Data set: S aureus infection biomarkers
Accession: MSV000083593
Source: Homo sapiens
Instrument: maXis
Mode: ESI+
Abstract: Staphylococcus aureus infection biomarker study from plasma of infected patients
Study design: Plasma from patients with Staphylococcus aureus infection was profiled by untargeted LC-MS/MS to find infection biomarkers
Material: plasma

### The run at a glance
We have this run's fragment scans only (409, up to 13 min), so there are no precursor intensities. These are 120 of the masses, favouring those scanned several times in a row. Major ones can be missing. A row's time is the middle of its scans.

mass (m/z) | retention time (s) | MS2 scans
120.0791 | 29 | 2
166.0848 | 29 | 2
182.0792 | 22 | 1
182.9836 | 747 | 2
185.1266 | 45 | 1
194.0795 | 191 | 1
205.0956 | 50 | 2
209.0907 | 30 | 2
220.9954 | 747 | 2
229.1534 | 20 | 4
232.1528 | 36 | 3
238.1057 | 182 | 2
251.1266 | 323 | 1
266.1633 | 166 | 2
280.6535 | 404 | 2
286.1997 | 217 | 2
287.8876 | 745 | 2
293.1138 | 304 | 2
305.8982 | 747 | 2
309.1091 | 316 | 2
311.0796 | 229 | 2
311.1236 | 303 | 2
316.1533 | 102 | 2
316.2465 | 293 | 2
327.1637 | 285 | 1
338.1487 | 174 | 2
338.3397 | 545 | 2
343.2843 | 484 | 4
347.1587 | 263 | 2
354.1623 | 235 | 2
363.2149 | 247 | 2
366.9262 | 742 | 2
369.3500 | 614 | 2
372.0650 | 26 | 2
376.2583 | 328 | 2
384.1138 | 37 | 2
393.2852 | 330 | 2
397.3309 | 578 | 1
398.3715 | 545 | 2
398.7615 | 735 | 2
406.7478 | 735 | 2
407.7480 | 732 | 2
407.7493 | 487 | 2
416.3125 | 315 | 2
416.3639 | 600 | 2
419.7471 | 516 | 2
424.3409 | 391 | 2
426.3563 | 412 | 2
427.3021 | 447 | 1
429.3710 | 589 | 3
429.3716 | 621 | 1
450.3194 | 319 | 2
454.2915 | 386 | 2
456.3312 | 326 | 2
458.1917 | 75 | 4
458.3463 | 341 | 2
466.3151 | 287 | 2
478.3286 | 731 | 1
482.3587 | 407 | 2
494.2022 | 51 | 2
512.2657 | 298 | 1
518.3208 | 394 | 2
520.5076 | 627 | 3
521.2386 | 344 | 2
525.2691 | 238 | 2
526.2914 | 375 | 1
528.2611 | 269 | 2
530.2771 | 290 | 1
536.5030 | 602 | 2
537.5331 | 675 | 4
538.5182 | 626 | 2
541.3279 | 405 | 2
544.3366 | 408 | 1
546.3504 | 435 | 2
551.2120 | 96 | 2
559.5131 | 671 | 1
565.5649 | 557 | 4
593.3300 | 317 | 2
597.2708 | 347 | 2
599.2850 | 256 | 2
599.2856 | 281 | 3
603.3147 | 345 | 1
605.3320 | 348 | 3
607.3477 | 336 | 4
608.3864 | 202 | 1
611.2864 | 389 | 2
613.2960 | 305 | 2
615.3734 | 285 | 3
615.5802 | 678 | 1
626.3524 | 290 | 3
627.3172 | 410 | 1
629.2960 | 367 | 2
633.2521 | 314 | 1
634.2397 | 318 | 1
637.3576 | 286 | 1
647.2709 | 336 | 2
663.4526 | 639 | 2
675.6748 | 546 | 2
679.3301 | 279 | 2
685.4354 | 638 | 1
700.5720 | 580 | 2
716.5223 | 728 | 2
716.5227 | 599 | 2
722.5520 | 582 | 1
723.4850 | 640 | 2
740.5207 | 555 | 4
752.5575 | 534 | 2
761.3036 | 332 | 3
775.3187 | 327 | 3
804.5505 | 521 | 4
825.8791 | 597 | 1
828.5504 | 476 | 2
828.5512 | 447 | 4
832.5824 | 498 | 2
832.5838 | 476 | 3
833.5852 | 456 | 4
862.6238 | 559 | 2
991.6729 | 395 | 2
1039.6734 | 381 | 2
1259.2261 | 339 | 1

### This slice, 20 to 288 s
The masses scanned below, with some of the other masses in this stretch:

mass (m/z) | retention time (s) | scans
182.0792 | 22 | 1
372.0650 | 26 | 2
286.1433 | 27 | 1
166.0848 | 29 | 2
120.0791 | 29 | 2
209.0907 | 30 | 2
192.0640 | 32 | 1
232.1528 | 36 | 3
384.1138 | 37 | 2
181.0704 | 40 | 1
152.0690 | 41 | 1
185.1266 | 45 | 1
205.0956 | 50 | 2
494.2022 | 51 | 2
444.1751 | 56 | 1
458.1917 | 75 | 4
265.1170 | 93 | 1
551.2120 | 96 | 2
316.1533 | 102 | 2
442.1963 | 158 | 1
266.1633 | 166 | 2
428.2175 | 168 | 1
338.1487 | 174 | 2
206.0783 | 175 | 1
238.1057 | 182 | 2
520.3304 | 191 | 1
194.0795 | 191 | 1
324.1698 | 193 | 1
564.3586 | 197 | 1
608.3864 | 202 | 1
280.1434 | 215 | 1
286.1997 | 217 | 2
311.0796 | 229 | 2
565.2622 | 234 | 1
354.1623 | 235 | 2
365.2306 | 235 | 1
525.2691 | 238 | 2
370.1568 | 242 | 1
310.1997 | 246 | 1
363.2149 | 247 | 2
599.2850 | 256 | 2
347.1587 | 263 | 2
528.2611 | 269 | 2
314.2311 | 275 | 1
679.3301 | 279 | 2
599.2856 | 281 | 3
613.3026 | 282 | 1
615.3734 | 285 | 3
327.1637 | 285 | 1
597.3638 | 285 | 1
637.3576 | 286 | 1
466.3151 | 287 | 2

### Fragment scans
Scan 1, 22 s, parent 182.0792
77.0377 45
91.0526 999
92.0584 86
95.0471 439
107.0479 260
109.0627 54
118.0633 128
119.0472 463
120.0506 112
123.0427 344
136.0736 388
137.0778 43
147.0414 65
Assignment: [M+H]+, C9H11NO3, NC(Cc1ccc(O)cc1)C(=O)O, Tyrosine [level 2].
Fragment ions:
77.0377: C6H5+ phenyl
91.0526: C7H7+ benzyl/tropylium
107.0479: C7H7O+ hydroxybenzyl
119.0472: C8H7O+
123.0427: C7H7O2+
136.0736: C8H10NO+ tyrosine immonium

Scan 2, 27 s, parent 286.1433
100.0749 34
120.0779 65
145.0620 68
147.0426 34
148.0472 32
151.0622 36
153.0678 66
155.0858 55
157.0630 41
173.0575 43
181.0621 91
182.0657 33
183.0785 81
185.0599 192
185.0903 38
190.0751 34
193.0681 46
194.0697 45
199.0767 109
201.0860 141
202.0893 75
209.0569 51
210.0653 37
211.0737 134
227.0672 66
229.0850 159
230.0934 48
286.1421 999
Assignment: Likely formula C17H19NO3 ([M+H]+, ion C17H20NO3+). (p = 0.96). Class: Morphinans.
Fragment ions:
100.0749: C5H10NO+
147.0426: C9H7O2+
151.0622: C8H9NO2+•
153.0678: C12H9+
157.0630: C11H9O+
173.0575: C11H9O2+
181.0621: C13H9O+
183.0785: C13H11O+
190.0751: C15H10+•
194.0697: C14H10O+•
209.0569: C14H9O2+
210.0653: C14H10O2+•
211.0737: C14H11O2+
227.0672: C14H11O3+
229.0850: C14H13O3+
286.1421: C17H20NO3+ (precursor)

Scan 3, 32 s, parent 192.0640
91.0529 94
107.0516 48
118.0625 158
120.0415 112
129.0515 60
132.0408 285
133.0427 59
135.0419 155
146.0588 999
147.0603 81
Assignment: [M+H]+ of C10H9NO3; probably 5-hydroxyindole-3-acetic acid, O=C(O)Cc1c[nH]c2ccc(O)cc12 or a near isomer. (p = 0.79). Class: Indoles and derivatives.
Chance of each structure for C10H9NO3 [M+H]+:
31% 5-hydroxyindole-3-acetic acid, O=C(O)Cc1c[nH]c2ccc(O)cc12
69% not listed
Fragment ions:
91.0529: C7H7+
135.0419: C8H7O2+
146.0588: C9H8NO+

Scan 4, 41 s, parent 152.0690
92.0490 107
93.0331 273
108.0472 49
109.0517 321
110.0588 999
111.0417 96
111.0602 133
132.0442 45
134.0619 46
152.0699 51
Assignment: Best structure, with high confidence: Acetaminophen, CC(=O)Nc1ccc(O)cc1 (C8H9NO2, [M+H]+). (p = 0.95).
Chance of each structure for C8H9NO2 [M+H]+:
95% Acetaminophen, CC(=O)Nc1ccc(O)cc1
5% not listed
Fragment ions:
92.0490: C6H6N+
93.0331: C6H5O+ (piece *c1ccc(O)cc1)
109.0517: C6H7NO+•
110.0588: C6H8NO+
152.0699: C8H10NO2+ (precursor)

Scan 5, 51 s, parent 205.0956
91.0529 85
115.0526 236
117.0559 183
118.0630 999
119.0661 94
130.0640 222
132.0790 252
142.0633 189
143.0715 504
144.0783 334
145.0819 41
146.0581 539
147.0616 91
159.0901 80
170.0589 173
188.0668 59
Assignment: Putatively Tryptophan (C11H12N2O2, [M+H]+): NC(Cc1c[nH]c2ccccc12)C(=O)O.
Fragment ions:
91.0529: C7H7+
115.0526: C9H7+
117.0559: C8H7N+•
130.0640: C9H8N+ indolylmethyl (quinolinium)
132.0790: C9H10N+ (piece *Cc1c[nH]c2ccccc12)
142.0633: C10H8N+
143.0715: C10H9N+•
146.0581: C9H8NO+
159.0901: C10H11N2+ tryptophan immonium
170.0589: C11H8NO+

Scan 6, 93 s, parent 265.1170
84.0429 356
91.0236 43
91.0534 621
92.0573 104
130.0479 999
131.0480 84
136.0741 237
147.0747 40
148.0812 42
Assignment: C13H16N2O4, seen as [M+H]+. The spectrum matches Phenylacetylglutamine, NC(=O)CCC(NC(=O)Cc1ccccc1)C(=O)O (MSI level 2). Compound class: Organic acids and derivatives > Carboxylic acids and derivatives.
Fragment ions:
84.0429: C4H6NO+
91.0534: C7H7+ benzyl/tropylium
130.0479: C5H8NO3+ (piece *C(CCC(N)=O)C(=O)O)
136.0741: C8H10NO+ (piece *NC(=O)Cc1ccccc1)
147.0747: C5H11N2O3+ (piece *NC(CCC(N)=O)C(=O)O)

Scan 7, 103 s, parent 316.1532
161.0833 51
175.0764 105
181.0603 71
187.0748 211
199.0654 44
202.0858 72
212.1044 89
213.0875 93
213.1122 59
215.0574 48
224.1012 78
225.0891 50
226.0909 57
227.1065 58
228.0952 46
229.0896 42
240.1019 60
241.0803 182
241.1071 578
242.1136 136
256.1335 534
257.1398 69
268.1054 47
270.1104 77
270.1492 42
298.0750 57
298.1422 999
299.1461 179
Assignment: Tentatively oxycodone, COc1ccc2c3c1OC1C(=O)CCC4(O)C(C2)N(C)CCC314 (C18H21NO4, [M+H]+). (p = 0.51). Class: Phenanthrenes and derivatives.
Chance of each structure for C18H21NO4 [M+H]+:
51% oxycodone, COc1ccc2c3c1OC1C(=O)CCC4(O)C(C2)N(C)CCC314
15% COc1cc2c(c3c1O3)CC1N(C)CCC23CC(=O)CCC13O
4% COc1ccc2c3c1OCC1C(=O)CCC4(O)C(C2)NCCC314
4% CC1CC(=O)C2Oc3c(O)ccc4c3C23CCN(C)C(C4)C13O
26% not listed
Fragment ions:
187.0748: C12H11O2+
202.0858: C12H12NO2+
212.1044: C14H14NO+
225.0891: C15H13O2+
227.1065: C15H15O2+
240.1019: C15H14NO2+
241.1071: C15H15NO2+•
270.1104: C16H16NO3+
298.1422: C18H20NO3+

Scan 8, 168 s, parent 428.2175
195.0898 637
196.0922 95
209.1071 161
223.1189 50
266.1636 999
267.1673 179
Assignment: Losses from the precursor: C6H10O5 to 266.1636. Candidate ion formulas, none certain: C23H30N3O5+ 0.13. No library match.

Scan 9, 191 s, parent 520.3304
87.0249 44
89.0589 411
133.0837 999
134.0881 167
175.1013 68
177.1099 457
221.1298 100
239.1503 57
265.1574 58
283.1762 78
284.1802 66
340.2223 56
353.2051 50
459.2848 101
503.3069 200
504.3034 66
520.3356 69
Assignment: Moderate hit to undecaethylene glycol, OCCOCCOCCOCCOCCOCCOCCOCCOCCOCCOCCO; C22H46O12 as [M+NH4]+. The formula is firmer than the structure.
Fragment ions:
89.0589: C4H9O2+
133.0837: C6H13O3+
177.1099: C8H17O4+

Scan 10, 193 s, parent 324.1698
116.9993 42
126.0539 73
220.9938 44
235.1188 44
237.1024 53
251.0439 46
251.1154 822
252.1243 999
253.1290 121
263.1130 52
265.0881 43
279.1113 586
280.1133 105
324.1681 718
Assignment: [M+H]+ of C19H21N3O2; a weak lead is COc1ccc(-c2nc3ccc(C)cn3c2CC(=O)N(C)C)cc1 or something close to it. (p = 0.52). Class: Azoles.
Chance of each structure for C19H21N3O2 [M+H]+:
13% COc1ccc(-c2nc3ccc(C)cn3c2CC(=O)N(C)C)cc1
6% Cc1ccc(-c2[nH]c3cc(=O)c(C)cn3c2CC(=O)N(C)C)cc1
5% Cc1ccc(-c2nc3c(O)cc(C)cn3c2CC(=O)N(C)C)cc1
76% not listed
Fragment ions:
126.0539: C6H8NO2+
251.1154: C16H15N2O+
252.1243: C16H16N2O+•
279.1113: C17H15N2O2+
324.1681: C19H22N3O2+ (precursor)

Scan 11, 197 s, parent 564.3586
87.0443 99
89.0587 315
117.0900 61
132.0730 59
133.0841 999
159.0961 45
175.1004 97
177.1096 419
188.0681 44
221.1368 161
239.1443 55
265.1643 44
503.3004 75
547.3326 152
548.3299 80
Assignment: Level 3: C24H50O13 | [M+NH4]+ | dodecaethylene glycol or isomer | OCCOCCOCCOCCOCCOCCOCCOCCOCCOCCOCCOCCO.
Fragment ions:
87.0443: C4H7O2+
89.0587: C4H9O2+
117.0900: C6H13O2+
133.0841: C6H13O3+
177.1096: C8H17O4+
221.1368: C10H21O5+
265.1643: C12H25O6+
503.3004: C22H47O12+

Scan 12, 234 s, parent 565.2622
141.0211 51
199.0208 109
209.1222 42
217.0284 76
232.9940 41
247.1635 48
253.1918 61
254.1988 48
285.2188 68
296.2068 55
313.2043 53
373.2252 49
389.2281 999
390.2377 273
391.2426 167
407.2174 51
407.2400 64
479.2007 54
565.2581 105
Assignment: Ion formula probably C27H42NaO11+. (p = 0.56).
Fragment ions:
247.1635: C14H24NaO2+
390.2377: C23H34O5+•
565.2581: C27H42NaO11+ (precursor)

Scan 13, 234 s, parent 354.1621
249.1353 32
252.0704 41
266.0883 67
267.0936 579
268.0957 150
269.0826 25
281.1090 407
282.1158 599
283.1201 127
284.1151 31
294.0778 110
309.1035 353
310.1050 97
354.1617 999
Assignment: Losses from the precursor: C2H7N to 309.1035. Candidate ion formulas, none certain: C20H24N3OS+ 0.65. If right, neutral C20H23N3OS, [M+H]+. Assuming C20H24N3OS+: fragment formulas: 309.1035 C18H17N2OS+, 281.1090 C17H17N2S+, 267.0936 C16H15N2S+, 249.1353 C17H17N2+. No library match.

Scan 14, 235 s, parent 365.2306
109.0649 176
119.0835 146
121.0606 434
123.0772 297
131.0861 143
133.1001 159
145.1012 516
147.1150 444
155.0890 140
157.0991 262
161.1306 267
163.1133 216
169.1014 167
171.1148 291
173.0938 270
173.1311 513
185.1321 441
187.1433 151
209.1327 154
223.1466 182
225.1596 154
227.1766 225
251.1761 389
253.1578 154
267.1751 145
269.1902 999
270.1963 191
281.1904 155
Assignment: Likely formula C21H32O5 ([M+H]+, ion C21H33O5+). (p = 0.93).
Chance of each structure for C21H32O5 [M+H]+:
46% 20alpha-Dihydrocortisol, CC12CCC(=O)C=C1CCC1C2C(O)CC2(C)C1CCC2(O)C(O)CO
8% CC12C(=CC(=O)CC1O)CCC1C2CCC2(C)C1CCC2(O)C(O)CO
46% not listed
Fragment ions:
109.0649: C7H9O+
119.0835: C9H11+
133.1001: C10H13+
145.1012: C11H13+
147.1150: C11H15+
157.0991: C12H13+
161.1306: C12H17+
171.1148: C13H15+
173.0938: C12H13O+
173.1311: C13H17+
185.1321: C14H17+
227.1766: C17H23+
251.1761: C19H23+
253.1578: C18H21O+

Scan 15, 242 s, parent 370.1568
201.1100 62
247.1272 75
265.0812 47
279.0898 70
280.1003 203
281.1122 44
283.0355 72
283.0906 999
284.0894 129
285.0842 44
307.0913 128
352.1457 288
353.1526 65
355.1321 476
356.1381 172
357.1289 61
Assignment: Losses from the precursor: H2O to 352.1457. Candidate ion formulas, none certain: C14H25N3NaO7+ 0.25. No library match.

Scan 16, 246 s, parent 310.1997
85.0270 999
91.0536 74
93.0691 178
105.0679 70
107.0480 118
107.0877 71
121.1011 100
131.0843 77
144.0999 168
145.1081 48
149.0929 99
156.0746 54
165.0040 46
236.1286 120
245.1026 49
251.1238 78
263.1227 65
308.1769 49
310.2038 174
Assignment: CAR 10:3, C17H27NO4, [M+H]+; acylcarnitine by its class-specific fragments.
Fragment ions:
85.0270: C4H5O2+
91.0536: C7H7+
93.0691: C7H9+
105.0679: C8H9+
107.0480: C7H7O+
121.1011: C9H13+
131.0843: C10H11+
144.0999: C7H14NO2+

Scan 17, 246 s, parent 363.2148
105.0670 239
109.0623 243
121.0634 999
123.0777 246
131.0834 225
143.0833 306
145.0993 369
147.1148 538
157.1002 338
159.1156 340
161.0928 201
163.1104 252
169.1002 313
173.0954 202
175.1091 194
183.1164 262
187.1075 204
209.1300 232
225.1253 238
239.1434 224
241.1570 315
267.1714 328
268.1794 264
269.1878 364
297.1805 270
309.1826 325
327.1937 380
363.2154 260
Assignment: Tentative: Hydrocortisone (C21H30O5, [M+H]+), CC12CCC(=O)C=C1CCC1C2C(O)CC2(C)C1CCC2(O)C(=O)CO, or a close isomer. Compound class: Lipids and lipid-like molecules > Steroids and steroid derivatives.
Fragment ions:
121.0634: C8H9O+
131.0834: C10H11+
143.0833: C11H11+
145.0993: C11H13+
147.1148: C11H15+
157.1002: C12H13+
159.1156: C12H15+
163.1104: C11H15O+
169.1002: C13H13+
173.0954: C12H13O+
183.1164: C14H15+
241.1570: C17H21O+
267.1714: C19H23O+
269.1878: C19H25O+
297.1805: C20H25O2+
309.1826: C21H25O2+
363.2154: C21H31O5+ (precursor)

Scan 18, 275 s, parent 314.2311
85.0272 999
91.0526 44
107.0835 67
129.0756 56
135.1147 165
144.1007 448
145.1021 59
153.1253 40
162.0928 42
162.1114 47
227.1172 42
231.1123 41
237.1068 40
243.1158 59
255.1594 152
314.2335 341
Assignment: [M+H]+ of CAR 10:1, C17H31NO4 (rule-based lipid annotation).
Fragment ions:
85.0272: C4H5O2+
91.0526: C7H7+
107.0835: C8H11+
135.1147: C10H15+
144.1007: C7H14NO2+
153.1253: C10H17O+
162.1114: C7H16NO3+
314.2335: C17H32NO4+ (precursor)

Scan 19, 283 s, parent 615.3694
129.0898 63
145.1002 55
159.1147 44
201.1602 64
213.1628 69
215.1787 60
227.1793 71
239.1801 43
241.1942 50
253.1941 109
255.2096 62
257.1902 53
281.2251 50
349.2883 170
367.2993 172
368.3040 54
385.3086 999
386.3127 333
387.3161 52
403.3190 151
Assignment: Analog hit: Cholic acid glucuronide | CC(CCC(=O)O)C1CCC2C3C(O)CC4CC(OC5OC(C(=O)O)C(O)C(O)C5O)CCC4(C)C3CC(O)C12C | [M+H]+ | delta +30.0470 | +C2H6. So [M+H]+ of C32H54O11. The link is tentative.
Fragment ions:
145.1002: C11H13+
159.1147: C12H15+
213.1628: C16H21+
215.1787: C16H23+
227.1793: C17H23+
241.1942: C18H25+
255.2096: C19H27+
385.3086: C26H41O2+
403.3190: C26H43O3+

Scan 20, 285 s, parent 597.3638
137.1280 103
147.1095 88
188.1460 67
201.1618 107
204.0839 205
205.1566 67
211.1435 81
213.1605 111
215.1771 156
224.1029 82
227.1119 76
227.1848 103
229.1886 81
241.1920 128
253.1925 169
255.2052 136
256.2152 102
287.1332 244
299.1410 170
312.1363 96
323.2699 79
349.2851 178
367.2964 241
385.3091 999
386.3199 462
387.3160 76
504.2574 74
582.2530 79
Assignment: Ion formula probably C32H53O10+. (p = 0.59). Class: Steroids and steroid derivatives.
Fragment ions:
201.1618: C15H21+
205.1566: C14H21O+
215.1771: C16H23+
227.1119: C8H19O7+
241.1920: C18H25+
253.1925: C19H25+
256.2152: C19H28+•
287.1332: C10H23O9+
299.1410: C22H19O+
323.2699: C24H35+
367.2964: C26H39O+
385.3091: C26H41O2+

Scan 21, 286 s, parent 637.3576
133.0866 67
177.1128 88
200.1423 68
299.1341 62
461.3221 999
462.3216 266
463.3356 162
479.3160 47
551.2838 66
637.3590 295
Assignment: Elutes with scan 19, and the two masses fit one molecule, C32H54O11, as [M+H]+ there and [M+Na]+ here. So this ion is probably C32H54NaO11+.
Fragment ions:
479.3160: C24H47O9+

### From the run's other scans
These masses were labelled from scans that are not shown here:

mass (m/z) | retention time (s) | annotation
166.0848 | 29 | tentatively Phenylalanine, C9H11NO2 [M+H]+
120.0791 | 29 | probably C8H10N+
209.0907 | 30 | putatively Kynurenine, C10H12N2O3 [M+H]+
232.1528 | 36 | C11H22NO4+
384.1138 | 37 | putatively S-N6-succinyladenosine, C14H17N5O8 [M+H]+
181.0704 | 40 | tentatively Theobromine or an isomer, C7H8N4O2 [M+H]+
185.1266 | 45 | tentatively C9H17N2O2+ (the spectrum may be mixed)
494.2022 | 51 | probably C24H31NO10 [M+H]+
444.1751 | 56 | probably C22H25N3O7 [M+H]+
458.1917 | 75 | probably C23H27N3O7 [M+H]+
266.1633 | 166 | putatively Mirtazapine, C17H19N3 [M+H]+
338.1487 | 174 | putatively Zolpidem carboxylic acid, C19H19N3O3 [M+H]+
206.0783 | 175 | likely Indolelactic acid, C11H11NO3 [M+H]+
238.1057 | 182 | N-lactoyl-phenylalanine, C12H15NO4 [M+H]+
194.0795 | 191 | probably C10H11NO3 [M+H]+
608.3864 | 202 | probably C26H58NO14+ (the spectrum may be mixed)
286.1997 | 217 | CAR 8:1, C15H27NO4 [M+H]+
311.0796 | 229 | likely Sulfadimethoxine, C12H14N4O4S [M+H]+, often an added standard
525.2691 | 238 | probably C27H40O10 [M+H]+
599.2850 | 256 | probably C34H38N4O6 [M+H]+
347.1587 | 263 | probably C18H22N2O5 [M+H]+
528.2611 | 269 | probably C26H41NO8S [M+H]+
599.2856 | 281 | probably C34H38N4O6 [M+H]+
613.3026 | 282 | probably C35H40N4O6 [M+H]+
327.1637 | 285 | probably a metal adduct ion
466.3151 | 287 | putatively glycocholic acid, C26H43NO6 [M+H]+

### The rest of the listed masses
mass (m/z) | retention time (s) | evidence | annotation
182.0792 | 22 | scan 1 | putatively Tyrosine, C9H11NO3 [M+H]+
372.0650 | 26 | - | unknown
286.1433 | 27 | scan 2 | probably C17H19NO3 [M+H]+
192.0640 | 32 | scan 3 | likely 5-hydroxyindole-3-acetic acid or an isomer, C10H9NO3 [M+H]+
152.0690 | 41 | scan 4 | Acetaminophen, C8H9NO2 [M+H]+
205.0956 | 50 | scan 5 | putatively Tryptophan, C11H12N2O2 [M+H]+
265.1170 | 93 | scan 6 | putatively Phenylacetylglutamine, C13H16N2O4 [M+H]+
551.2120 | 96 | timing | probably [2M+Na]+ of the molecule that gives 265.1170 (putatively Phenylacetylglutamine)
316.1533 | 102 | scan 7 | tentatively oxycodone, C18H21NO4 [M+H]+
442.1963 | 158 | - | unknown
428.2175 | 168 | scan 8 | unknown
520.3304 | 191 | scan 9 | tentatively undecaethylene glycol or an isomer, C22H46O12 [M+NH4]+, usually a lab contaminant
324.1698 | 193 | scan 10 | tentatively COc1ccc(-c2nc3ccc(C)cn3c2CC(=O)N(C)C)cc1 or an isomer, C19H21N3O2 [M+H]+
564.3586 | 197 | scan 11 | tentatively dodecaethylene glycol or an isomer, C24H50O13 [M+NH4]+, usually a lab contaminant
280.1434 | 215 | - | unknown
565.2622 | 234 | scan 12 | tentatively C27H42NaO11+
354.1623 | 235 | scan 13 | unknown
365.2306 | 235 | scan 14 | probably C21H32O5 [M+H]+
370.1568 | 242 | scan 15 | unknown
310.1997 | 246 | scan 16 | CAR 10:3, C17H27NO4 [M+H]+
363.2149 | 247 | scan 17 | tentatively Hydrocortisone or an isomer, C21H30O5 [M+H]+
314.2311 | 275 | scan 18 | CAR 10:1, C17H31NO4 [M+H]+
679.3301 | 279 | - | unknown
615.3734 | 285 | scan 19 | probably C32H54O11 [M+H]+
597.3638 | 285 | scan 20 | tentatively C32H53O10+
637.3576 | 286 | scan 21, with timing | probably [M+Na]+ of the molecule that gives 615.3734 (C32H54O11)

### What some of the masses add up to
- At 93 s, 2 masses probably come from one molecule, putatively Phenylacetylglutamine (C13H16N2O4): 265.1170 [M+H]+ and 551.2120 [2M+Na]+.
- At 285 s, 2 masses probably come from one molecule, C32H54O11: 615.3734 [M+H]+ and 637.3576 [M+Na]+.